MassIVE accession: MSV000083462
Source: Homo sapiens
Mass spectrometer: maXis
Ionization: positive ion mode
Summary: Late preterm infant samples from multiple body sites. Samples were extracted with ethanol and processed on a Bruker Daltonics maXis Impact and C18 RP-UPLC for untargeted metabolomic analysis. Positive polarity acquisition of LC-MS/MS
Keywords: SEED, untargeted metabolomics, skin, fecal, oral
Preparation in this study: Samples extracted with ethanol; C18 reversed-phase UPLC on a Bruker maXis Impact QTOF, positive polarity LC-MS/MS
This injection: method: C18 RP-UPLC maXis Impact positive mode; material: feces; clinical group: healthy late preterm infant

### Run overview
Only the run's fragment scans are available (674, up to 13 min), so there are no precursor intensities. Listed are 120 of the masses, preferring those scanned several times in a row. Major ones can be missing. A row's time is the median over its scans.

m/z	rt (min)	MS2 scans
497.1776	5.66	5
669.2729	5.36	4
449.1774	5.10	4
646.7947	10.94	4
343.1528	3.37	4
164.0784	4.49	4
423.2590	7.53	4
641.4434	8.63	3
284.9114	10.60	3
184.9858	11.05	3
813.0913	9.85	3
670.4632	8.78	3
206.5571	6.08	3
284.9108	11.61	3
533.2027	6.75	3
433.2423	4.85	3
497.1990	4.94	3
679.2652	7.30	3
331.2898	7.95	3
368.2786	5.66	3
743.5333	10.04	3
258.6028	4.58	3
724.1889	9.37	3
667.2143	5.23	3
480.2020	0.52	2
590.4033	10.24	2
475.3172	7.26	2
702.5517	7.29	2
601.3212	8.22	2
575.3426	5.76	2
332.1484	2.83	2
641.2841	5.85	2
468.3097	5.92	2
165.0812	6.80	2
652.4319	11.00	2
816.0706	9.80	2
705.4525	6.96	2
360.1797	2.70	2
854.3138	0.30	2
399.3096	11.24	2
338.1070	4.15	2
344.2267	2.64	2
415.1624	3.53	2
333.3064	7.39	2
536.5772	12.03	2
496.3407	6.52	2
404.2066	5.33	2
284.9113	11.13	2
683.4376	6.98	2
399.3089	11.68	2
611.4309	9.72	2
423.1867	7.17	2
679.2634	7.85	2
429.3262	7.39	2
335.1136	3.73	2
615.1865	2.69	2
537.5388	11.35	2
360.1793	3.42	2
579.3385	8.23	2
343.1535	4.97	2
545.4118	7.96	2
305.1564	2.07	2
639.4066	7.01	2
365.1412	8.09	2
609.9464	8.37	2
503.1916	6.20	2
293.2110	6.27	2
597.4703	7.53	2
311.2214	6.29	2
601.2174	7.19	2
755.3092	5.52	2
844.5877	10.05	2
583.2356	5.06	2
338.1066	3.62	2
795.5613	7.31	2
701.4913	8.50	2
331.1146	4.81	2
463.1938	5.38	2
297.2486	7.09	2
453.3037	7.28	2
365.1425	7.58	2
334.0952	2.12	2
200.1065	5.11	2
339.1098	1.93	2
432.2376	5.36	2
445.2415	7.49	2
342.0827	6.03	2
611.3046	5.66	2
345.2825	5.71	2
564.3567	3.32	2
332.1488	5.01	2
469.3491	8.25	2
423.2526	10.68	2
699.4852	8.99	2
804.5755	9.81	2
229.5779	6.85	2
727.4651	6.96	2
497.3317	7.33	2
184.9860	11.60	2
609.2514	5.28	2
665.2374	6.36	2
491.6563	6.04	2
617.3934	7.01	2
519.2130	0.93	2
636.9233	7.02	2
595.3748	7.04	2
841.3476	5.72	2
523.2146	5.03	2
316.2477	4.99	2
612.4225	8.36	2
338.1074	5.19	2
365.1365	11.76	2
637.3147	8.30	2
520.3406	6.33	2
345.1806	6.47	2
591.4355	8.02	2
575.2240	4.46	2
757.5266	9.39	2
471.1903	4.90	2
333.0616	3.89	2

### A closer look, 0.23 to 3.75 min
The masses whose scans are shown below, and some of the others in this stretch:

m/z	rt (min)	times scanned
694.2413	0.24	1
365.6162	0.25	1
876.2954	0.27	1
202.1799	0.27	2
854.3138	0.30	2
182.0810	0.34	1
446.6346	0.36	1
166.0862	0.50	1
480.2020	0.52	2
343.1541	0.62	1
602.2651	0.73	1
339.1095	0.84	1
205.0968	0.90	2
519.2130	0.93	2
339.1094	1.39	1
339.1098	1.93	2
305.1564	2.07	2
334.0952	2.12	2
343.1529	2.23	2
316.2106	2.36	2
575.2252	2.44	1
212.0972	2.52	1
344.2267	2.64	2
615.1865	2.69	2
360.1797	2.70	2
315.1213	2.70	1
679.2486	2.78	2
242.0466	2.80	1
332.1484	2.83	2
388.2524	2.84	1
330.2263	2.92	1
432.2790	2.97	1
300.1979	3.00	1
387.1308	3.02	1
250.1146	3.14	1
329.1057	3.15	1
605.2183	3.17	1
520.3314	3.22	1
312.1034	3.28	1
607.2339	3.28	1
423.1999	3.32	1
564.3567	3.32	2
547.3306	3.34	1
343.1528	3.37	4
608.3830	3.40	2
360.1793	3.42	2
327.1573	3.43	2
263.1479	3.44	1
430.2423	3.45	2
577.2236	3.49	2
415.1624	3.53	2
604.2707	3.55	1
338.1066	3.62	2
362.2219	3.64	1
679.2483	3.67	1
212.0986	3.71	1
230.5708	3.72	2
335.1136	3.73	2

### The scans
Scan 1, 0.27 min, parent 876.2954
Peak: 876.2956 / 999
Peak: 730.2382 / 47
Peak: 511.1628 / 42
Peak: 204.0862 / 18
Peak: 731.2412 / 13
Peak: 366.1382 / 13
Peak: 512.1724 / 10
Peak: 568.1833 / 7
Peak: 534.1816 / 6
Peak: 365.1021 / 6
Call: Likely formula C32H55NO25 ([M+Na]+, ion C32H55NNaO25+). (p = 0.98). Likely class: Organooxygen compounds.
Ranked candidates for C32H55NO25 [M+Na]+: 0.06 CC(=O)NC1C(OC2C(O)C(CO)OC(OC3C(CO)OC(O)C(O)C3OC3OC(C)C(O)C(O)C3O)C2O)OC(CO)C(O)C1OC1OC(CO)C(O)C(O)C1O | 0.04 CC(=O)NC1C(OC2C(O)C(CO)OC(OC3C(CO)OC(O)C(O)C3O)C2OC2OC(C)C(O)C(O)C2O)OC(CO)C(O)C1OC1OC(CO)C(O)C(O)C1O | 0.04 CC(=O)NC1C(OC2C(O)C(CO)OC(OC3C(O)C(CO)OC(OC4C(CO)OC(O)C(O)C4O)C3O)C2OC2OC(C)C(O)C(O)C2O)OC(CO)C(O)C1O | 0.03 Lacto-N-fucopentaose V, CC(=O)NC1C(OC2C(O)C(CO)OC(OC(C(O)CO)C(OC3OC(C)C(O)C(O)C3O)C(O)C=O)C2O)OC(CO)C(O)C1OC1OC(CO)C(O)C(O)C1O | 0.83 none of these

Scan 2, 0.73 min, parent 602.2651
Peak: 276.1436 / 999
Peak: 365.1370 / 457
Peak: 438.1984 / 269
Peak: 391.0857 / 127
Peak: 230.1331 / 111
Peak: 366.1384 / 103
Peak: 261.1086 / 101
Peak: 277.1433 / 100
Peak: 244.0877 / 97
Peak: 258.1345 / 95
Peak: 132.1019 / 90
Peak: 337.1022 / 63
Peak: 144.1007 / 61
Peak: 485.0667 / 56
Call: Fragment formulas: 438.1984 C18H32NO11+, 277.1433 C16H21O4+, 276.1436 C12H22NO6+, 258.1345 C12H20NO5+. Likely formula C24H43NO16 ([M+H]+, ion C24H44NO16+). (p = 0.93)

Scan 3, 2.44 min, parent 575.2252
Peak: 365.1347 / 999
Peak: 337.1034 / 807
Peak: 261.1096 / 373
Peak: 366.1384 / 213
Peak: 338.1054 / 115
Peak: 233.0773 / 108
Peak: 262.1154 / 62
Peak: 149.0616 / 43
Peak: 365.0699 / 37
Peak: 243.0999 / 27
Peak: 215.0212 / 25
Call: Fragments: 233.0773 C11H14NaO4+, 149.0616 C9H9O2+. Likely formula C31H36O9 ([M+Na]+, ion C31H36NaO9+). (p = 0.80)

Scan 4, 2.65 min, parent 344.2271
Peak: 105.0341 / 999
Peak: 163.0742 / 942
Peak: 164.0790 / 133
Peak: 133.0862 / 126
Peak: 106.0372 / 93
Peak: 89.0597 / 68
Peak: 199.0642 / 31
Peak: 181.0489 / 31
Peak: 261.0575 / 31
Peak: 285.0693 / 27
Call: [M+NH4]+ of C14H30O8, probably heptaethylene glycol, OCCOCCOCCOCCOCCOCCOCCO. (p = 0.79). Likely class: Organooxygen compounds. A better scan would help confirm this.
Ranked candidates for C14H30O8 [M+NH4]+: 0.79 heptaethylene glycol, OCCOCCOCCOCCOCCOCCOCCO | 0.21 none of these

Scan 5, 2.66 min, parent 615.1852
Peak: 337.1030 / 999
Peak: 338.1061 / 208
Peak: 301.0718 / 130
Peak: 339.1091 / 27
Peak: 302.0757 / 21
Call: Ranked ion formulas (unconfirmed): C34H31O11+ 0.16.

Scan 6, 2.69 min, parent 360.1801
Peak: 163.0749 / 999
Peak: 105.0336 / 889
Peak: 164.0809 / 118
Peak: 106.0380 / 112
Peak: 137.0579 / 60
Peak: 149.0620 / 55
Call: [M+NH4]+ of C20H22O5; best candidate, uncertain: Di(propylene glycol) dibenzoate, CC(COCC(C)OC(=O)c1ccccc1)OC(=O)c1ccccc1. (p = 0.63). Likely class: Benzene and substituted derivatives.
Ranked candidates for C20H22O5 [M+NH4]+: 0.63 Di(propylene glycol) dibenzoate, CC(COCC(C)OC(=O)c1ccccc1)OC(=O)c1ccccc1 | 0.14 2-(2-benzoyloxypropoxy)propyl benzoate, CC(COC(=O)c1ccccc1)OCC(C)OC(=O)c1ccccc1 | 0.06 2-(1-benzoyloxypropan-2-yloxy)propyl benzoate, CC(COC(=O)c1ccccc1)OC(C)COC(=O)c1ccccc1 | 0.04 3-(3-benzoyloxypropoxy)propyl benzoate, O=C(OCCCOCCCOC(=O)c1ccccc1)c1ccccc1 | 0.13 none of these

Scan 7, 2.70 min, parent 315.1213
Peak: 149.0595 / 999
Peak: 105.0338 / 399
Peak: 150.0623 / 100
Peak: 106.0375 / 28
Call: [M+H]+ of C18H18O5, probably Diethylene glycol dibenzoate, O=C(OCCOCCOC(=O)c1ccccc1)c1ccccc1. A better scan would help confirm this. (p = 0.84).
Ranked candidates for C18H18O5 [M+H]+: 0.84 Diethylene glycol dibenzoate, O=C(OCCOCCOC(=O)c1ccccc1)c1ccccc1 | 0.16 none of these

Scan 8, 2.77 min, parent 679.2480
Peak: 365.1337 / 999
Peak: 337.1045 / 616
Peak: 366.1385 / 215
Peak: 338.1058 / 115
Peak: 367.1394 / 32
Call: Ranked ion formulas (unconfirmed): C29H43O18+ 0.24.

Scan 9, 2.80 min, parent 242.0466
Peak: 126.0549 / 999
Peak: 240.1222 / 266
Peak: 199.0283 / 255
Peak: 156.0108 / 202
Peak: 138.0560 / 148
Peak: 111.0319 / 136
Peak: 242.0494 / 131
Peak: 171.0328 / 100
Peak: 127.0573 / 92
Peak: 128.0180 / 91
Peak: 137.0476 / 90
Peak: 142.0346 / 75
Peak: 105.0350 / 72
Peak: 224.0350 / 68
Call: Ranked ion formulas (unconfirmed): C8H13NNaO4S+ 0.21; C10H12NO4S+ 0.12.

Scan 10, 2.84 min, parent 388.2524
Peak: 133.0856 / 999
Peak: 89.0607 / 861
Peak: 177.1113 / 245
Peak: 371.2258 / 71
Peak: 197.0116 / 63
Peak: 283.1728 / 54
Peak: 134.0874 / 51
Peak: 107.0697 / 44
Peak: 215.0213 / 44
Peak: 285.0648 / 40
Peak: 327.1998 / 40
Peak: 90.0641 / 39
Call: Assigned ions: 177.1113 C8H17O4+, 133.0856 C6H13O3+, 89.0607 C4H9O2+. [M+NH4]+ of C16H34O9, probably Octaethylene glycol, OCCOCCOCCOCCOCCOCCOCCOCCO. (p = 0.88). Likely class: Organooxygen compounds.
Ranked candidates for C16H34O9 [M+NH4]+: 0.88 Octaethylene glycol, OCCOCCOCCOCCOCCOCCOCCOCCO | 0.12 none of these

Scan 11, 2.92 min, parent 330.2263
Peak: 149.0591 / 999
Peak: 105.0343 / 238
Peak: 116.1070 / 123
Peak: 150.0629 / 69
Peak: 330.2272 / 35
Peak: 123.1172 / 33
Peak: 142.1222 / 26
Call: Best ion formula, uncertain: C17H32NO5+. The call may need more than this one scan. (p = 0.50)

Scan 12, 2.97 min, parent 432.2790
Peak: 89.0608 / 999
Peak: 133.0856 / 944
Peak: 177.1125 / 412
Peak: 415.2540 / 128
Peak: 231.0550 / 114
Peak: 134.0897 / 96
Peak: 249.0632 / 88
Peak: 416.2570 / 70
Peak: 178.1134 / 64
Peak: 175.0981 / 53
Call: Fragments: 415.2540 C18H39O10+, 177.1125 C8H17O4+, 175.0981 C8H15O4+, 133.0856 C6H13O3+, 89.0608 C4H9O2+. [M+NH4]+ of C18H38O10, probably Nonaethylene glycol, OCCOCCOCCOCCOCCOCCOCCOCCOCCO. (p = 0.86). Likely class: Organooxygen compounds.
Ranked candidates for C18H38O10 [M+NH4]+: 0.86 Nonaethylene glycol, OCCOCCOCCOCCOCCOCCOCCOCCOCCO | 0.14 none of these

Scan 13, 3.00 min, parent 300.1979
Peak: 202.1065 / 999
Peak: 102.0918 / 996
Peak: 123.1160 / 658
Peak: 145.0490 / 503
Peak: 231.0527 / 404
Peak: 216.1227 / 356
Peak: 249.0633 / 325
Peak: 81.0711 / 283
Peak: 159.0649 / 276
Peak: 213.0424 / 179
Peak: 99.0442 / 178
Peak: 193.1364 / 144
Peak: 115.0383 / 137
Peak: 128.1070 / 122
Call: Small ions: 81.0711 C6H9+.

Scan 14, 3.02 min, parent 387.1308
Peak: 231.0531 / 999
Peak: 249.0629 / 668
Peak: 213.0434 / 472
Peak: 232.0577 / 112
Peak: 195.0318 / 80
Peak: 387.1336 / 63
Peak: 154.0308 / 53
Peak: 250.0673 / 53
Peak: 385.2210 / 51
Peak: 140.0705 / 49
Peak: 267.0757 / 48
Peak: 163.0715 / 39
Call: Ranked ion formulas (unconfirmed): C18H19N4O6+ 0.18.

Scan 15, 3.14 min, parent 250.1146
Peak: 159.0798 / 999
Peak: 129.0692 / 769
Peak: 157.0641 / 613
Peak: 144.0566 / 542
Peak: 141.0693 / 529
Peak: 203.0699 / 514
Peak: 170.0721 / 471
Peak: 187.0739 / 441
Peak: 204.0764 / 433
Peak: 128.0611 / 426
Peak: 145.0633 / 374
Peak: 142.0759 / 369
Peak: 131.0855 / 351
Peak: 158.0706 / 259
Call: Best ion formula, uncertain: C14H17O4+. The selected precursor is its M+1 isotope peak. (p = 0.71)

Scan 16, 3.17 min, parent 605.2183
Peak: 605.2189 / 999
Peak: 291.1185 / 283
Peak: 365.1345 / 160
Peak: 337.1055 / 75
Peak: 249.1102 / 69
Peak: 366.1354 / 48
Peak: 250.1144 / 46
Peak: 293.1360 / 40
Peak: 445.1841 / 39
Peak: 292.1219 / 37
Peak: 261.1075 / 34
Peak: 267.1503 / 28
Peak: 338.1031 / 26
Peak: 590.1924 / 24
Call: Assigned product ions: 365.1345 C20H22NaO5+, 337.1055 C18H18NaO5+. Likely Lyoniresinol 9'-glucoside, COc1cc(C2c3c(cc(OC)c(O)c3OC)CC(CO)C2COC2OC(CO)C(O)C(O)C2O)cc(OC)c1O or a close isomer (C28H38O13, [M+Na]+). (p = 0.73) Likely class: Lignan glycosides.

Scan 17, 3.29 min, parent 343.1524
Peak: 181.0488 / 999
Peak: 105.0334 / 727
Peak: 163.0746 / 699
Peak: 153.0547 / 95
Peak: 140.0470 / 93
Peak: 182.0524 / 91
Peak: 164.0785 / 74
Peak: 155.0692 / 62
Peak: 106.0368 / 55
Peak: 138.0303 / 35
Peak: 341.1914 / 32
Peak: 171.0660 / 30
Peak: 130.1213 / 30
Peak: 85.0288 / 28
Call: Likely Di(propylene glycol) dibenzoate, CC(COCC(C)OC(=O)c1ccccc1)OC(=O)c1ccccc1 or a close isomer (C20H22O5, [M+H]+). (p = 0.81). Likely class: Benzene and substituted derivatives. A better scan would help confirm this.
Ranked candidates for C20H22O5 [M+H]+: 0.33 Di(propylene glycol) dibenzoate, CC(COCC(C)OC(=O)c1ccccc1)OC(=O)c1ccccc1 | 0.13 3-(3-benzoyloxypropoxy)propyl benzoate, O=C(OCCCOCCCOC(=O)c1ccccc1)c1ccccc1 | 0.13 2-(2-benzoyloxypropoxy)propyl benzoate, CC(COC(=O)c1ccccc1)OCC(C)OC(=O)c1ccccc1 | 0.03 2-(1-benzoyloxypropan-2-yloxy)propyl benzoate, CC(COC(=O)c1ccccc1)OC(C)COC(=O)c1ccccc1 | 0.38 none of these

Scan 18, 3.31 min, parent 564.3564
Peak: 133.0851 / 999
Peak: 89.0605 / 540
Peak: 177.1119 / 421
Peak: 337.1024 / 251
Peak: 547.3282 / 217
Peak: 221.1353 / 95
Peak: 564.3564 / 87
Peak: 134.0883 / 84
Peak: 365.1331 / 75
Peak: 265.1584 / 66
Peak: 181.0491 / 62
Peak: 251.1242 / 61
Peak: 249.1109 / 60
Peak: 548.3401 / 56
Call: Neutral losses: H3N (ammonia) to 547.3282. C24H50O13, [M+NH4]+: dodecaethylene glycol or an isomer (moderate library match). O(CCOCCOCCO)CCOCCOCCOCCOCCOCCOCCOCCOCCO. Compound class: Organooxygen compounds.

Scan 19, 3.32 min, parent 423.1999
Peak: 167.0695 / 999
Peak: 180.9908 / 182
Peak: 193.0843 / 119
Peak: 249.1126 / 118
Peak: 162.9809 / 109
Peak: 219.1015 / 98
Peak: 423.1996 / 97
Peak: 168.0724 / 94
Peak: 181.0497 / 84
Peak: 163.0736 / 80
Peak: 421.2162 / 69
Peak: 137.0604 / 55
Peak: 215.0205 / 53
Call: [M+H]+ of C22H30O8; best candidate, uncertain: 5,5'-Dimethoxysecoisolariciresinol, COc1cc(CC(CO)C(CO)Cc2cc(OC)c(O)c(OC)c2)cc(OC)c1O. (p = 0.62).
Ranked candidates for C22H30O8 [M+H]+: 0.62 5,5'-Dimethoxysecoisolariciresinol, COc1cc(CC(CO)C(CO)Cc2cc(OC)c(O)c(OC)c2)cc(OC)c1O | 0.38 none of these

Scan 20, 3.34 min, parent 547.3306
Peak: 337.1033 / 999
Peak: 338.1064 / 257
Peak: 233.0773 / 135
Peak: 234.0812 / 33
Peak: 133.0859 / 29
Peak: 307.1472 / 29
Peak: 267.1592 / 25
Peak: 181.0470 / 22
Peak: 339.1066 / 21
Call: Elutes with scan 18, and together they fit one molecule, C24H50O13, as [M+NH4]+ there and [M+H]+ here. The ion is then C24H51O13+.

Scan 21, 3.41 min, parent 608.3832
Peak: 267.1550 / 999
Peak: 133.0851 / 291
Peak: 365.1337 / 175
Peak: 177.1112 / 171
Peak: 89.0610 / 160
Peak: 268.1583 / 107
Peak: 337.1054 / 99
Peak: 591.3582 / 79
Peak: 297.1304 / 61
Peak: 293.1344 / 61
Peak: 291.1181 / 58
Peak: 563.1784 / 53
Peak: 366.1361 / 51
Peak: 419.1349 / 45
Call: Assigned ions: 177.1112 C8H17O4+, 133.0851 C6H13O3+. Best ion formula, uncertain: C26H58NO14+. Some main peaks are unassigned, so the spectrum may be mixed.

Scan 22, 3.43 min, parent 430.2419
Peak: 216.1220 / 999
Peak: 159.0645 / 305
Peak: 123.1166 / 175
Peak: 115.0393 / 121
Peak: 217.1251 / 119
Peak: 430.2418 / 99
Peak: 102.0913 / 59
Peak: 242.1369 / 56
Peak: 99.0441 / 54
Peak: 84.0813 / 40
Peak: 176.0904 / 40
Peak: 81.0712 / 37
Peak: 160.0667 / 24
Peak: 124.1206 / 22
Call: Assigned ions: 216.1220 C10H18NO4+, 159.0645 C7H11O4+, 123.1166 C9H15+. [M+H]+ of C21H35NO8, probably COC(=O)CCC(=O)OCCN1C(C)(C)CC(OC(=O)CCC(=O)OC)CC1(C)C. (p = 0.78). Likely class: Carboxylic acids and derivatives.
Ranked candidates for C21H35NO8 [M+H]+: 0.78 COC(=O)CCC(=O)OCCN1C(C)(C)CC(OC(=O)CCC(=O)OC)CC1(C)C | 0.22 none of these

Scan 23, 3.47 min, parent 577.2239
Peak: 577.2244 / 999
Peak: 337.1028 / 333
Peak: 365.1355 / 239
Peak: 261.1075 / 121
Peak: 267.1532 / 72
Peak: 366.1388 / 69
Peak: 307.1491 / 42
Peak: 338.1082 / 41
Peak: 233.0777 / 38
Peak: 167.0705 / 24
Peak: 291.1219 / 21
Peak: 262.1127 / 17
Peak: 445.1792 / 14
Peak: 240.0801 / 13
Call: Tentatively Ssioriside, COc1cc(CC(CO)C(COC2OCC(O)C(O)C2O)Cc2cc(OC)c(O)c(OC)c2)cc(OC)c1O or a related isomer (C27H38O12, [M+Na]+). (p = 0.51) Likely class: Lignan glycosides. This ion alone may not settle the call.

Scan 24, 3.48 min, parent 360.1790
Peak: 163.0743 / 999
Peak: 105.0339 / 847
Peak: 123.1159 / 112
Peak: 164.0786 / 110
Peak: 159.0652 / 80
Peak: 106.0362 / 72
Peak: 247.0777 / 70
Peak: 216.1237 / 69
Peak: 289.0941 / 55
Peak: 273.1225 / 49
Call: Comes out with scan 17, and together they fit one molecule, C20H22O5, as [M+H]+ there and [M+NH4]+ here. Fragments: 163.0743 C10H11O2+, 123.1159 C9H15+, 105.0339 C7H5O+. [M+NH4]+ of C20H22O5; best candidate, uncertain: Di(propylene glycol) dibenzoate, CC(COCC(C)OC(=O)c1ccccc1)OC(=O)c1ccccc1. (p = 0.62). Likely class: Benzene and substituted derivatives.
Ranked candidates for C20H22O5 [M+NH4]+: 0.62 Di(propylene glycol) dibenzoate, CC(COCC(C)OC(=O)c1ccccc1)OC(=O)c1ccccc1 | 0.14 2-(2-benzoyloxypropoxy)propyl benzoate, CC(COC(=O)c1ccccc1)OCC(C)OC(=O)c1ccccc1 | 0.06 2-(1-benzoyloxypropan-2-yloxy)propyl benzoate, CC(COC(=O)c1ccccc1)OC(C)COC(=O)c1ccccc1 | 0.04 3-(3-benzoyloxypropoxy)propyl benzoate, O=C(OCCCOCCCOC(=O)c1ccccc1)c1ccccc1 | 0.14 none of these

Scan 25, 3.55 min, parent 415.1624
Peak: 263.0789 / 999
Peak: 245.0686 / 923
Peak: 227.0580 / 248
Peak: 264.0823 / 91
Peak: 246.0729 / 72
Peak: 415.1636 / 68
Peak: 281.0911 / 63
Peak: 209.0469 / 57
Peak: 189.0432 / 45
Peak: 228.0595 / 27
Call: Best ion formula, uncertain: C19H27O10+. May be an in-source fragment. (p = 0.65)

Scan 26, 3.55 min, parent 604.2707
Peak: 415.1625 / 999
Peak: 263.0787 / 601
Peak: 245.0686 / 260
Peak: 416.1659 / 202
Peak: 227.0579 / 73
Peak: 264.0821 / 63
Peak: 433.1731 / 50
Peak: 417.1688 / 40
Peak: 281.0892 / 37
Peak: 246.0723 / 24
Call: Likely formula C30H39N5O7 ([M+Na]+, ion C30H39N5NaO7+). This ion alone may not settle the call. (p = 0.70)

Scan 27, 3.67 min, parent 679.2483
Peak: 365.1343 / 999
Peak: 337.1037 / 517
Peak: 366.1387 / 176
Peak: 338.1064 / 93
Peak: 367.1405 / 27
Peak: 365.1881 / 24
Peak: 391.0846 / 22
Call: Best ion formula, uncertain: C38H40NaO10+. This ion alone may not settle the call. (p = 0.71)

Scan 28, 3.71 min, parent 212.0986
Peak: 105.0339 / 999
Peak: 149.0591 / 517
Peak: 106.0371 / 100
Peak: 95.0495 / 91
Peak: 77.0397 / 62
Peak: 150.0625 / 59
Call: [M+H]+ of C11H14O4; best candidate, uncertain: 2-(2-Hydroxyethoxy)ethyl benzoate, O=C(OCCOCCO)c1ccccc1. (p = 0.61) Likely class: Benzene and substituted derivatives. The selected precursor is its M+1 isotope peak.

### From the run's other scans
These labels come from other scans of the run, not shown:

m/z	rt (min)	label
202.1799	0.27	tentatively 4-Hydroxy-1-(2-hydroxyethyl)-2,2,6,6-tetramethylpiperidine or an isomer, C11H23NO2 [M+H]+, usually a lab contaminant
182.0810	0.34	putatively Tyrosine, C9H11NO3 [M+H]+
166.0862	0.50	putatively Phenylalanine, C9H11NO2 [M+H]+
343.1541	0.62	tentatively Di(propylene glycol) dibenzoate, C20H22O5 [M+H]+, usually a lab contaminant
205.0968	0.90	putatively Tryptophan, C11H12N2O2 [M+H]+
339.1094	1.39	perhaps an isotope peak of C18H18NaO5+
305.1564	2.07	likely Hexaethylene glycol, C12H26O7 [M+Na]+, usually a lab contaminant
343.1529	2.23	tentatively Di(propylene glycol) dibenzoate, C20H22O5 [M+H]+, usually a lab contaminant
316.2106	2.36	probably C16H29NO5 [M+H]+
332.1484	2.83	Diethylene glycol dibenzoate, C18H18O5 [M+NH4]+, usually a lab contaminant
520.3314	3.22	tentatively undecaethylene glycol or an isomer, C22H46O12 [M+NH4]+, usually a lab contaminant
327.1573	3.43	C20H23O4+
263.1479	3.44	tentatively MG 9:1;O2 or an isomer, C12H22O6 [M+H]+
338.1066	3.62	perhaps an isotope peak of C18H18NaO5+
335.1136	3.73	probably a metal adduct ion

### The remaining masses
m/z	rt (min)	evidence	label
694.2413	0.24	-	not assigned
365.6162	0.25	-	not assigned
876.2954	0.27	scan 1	probably C32H55NO25 [M+Na]+
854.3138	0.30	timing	probably [M+H]+ of the molecule that gives 876.2954 (C32H55NO25)
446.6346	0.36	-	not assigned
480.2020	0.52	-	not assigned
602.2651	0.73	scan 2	probably C24H43NO16 [M+H]+
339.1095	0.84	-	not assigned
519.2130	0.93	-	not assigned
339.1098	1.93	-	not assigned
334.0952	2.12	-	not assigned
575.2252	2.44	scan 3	probably C31H36O9 [M+Na]+
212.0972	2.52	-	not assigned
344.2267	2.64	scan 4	likely heptaethylene glycol, C14H30O8 [M+NH4]+, usually a lab contaminant
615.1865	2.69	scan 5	not assigned
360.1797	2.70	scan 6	tentatively Di(propylene glycol) dibenzoate, C20H22O5 [M+NH4]+, usually a lab contaminant
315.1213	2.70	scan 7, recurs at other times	likely Diethylene glycol dibenzoate, C18H18O5 [M+H]+, usually a lab contaminant (perhaps background, or a peak's tail)
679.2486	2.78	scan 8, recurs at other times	not assigned (perhaps background, or a peak's tail)
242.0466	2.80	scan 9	not assigned
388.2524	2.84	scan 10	likely Octaethylene glycol, C16H34O9 [M+NH4]+, usually a lab contaminant
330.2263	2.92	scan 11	tentatively C17H32NO5+
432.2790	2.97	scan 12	likely Nonaethylene glycol, C18H38O10 [M+NH4]+, usually a lab contaminant
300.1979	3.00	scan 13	not assigned
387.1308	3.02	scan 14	not assigned
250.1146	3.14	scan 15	perhaps an isotope peak of C14H17O4+
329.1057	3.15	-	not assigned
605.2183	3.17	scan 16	likely Lyoniresinol 9'-glucoside or an isomer, C28H38O13 [M+Na]+
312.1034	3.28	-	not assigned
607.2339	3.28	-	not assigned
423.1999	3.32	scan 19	tentatively 5,5'-Dimethoxysecoisolariciresinol, C22H30O8 [M+H]+
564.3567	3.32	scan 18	tentatively dodecaethylene glycol or an isomer, C24H50O13 [M+NH4]+, usually a lab contaminant
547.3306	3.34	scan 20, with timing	probably [M+H]+ of the molecule that gives 564.3567 (tentatively dodecaethylene glycol or an isomer), usually a lab contaminant
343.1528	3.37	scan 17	likely Di(propylene glycol) dibenzoate or an isomer, C20H22O5 [M+H]+, usually a lab contaminant
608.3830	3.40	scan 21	tentatively C26H58NO14+ (the spectrum may be mixed)
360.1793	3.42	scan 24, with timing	probably [M+NH4]+ of the molecule that gives 343.1528 (likely Di(propylene glycol) dibenzoate or an isomer), usually a lab contaminant
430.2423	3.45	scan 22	likely COC(=O)CCC(=O)OCCN1C(C)(C)CC(OC(=O)CCC(=O)OC)CC1(C)C, C21H35NO8 [M+H]+, usually a lab contaminant
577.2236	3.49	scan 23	tentatively Ssioriside or an isomer, C27H38O12 [M+Na]+
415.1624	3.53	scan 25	tentatively C19H27O10+
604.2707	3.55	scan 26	probably C30H39N5O7 [M+Na]+
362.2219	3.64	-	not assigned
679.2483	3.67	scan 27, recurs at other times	tentatively C38H40NaO10+ (perhaps background, or a peak's tail)
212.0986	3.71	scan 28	perhaps an isotope peak of C11H15O4+
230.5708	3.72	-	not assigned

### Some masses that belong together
- At 0.27 min, 2 masses probably come from one molecule, C32H55NO25: 876.2954 [M+Na]+ and 854.3138 [M+H]+.
- At 3.32 min, 2 masses probably come from one molecule, tentatively dodecaethylene glycol or an isomer (C24H50O13), usually a lab contaminant: 564.3567 [M+NH4]+ and 547.3306 [M+H]+.
- At 3.37 min, 2 masses probably come from one molecule, likely Di(propylene glycol) dibenzoate or an isomer (C20H22O5), usually a lab contaminant: 343.1528 [M+H]+ and 360.1793 [M+NH4]+.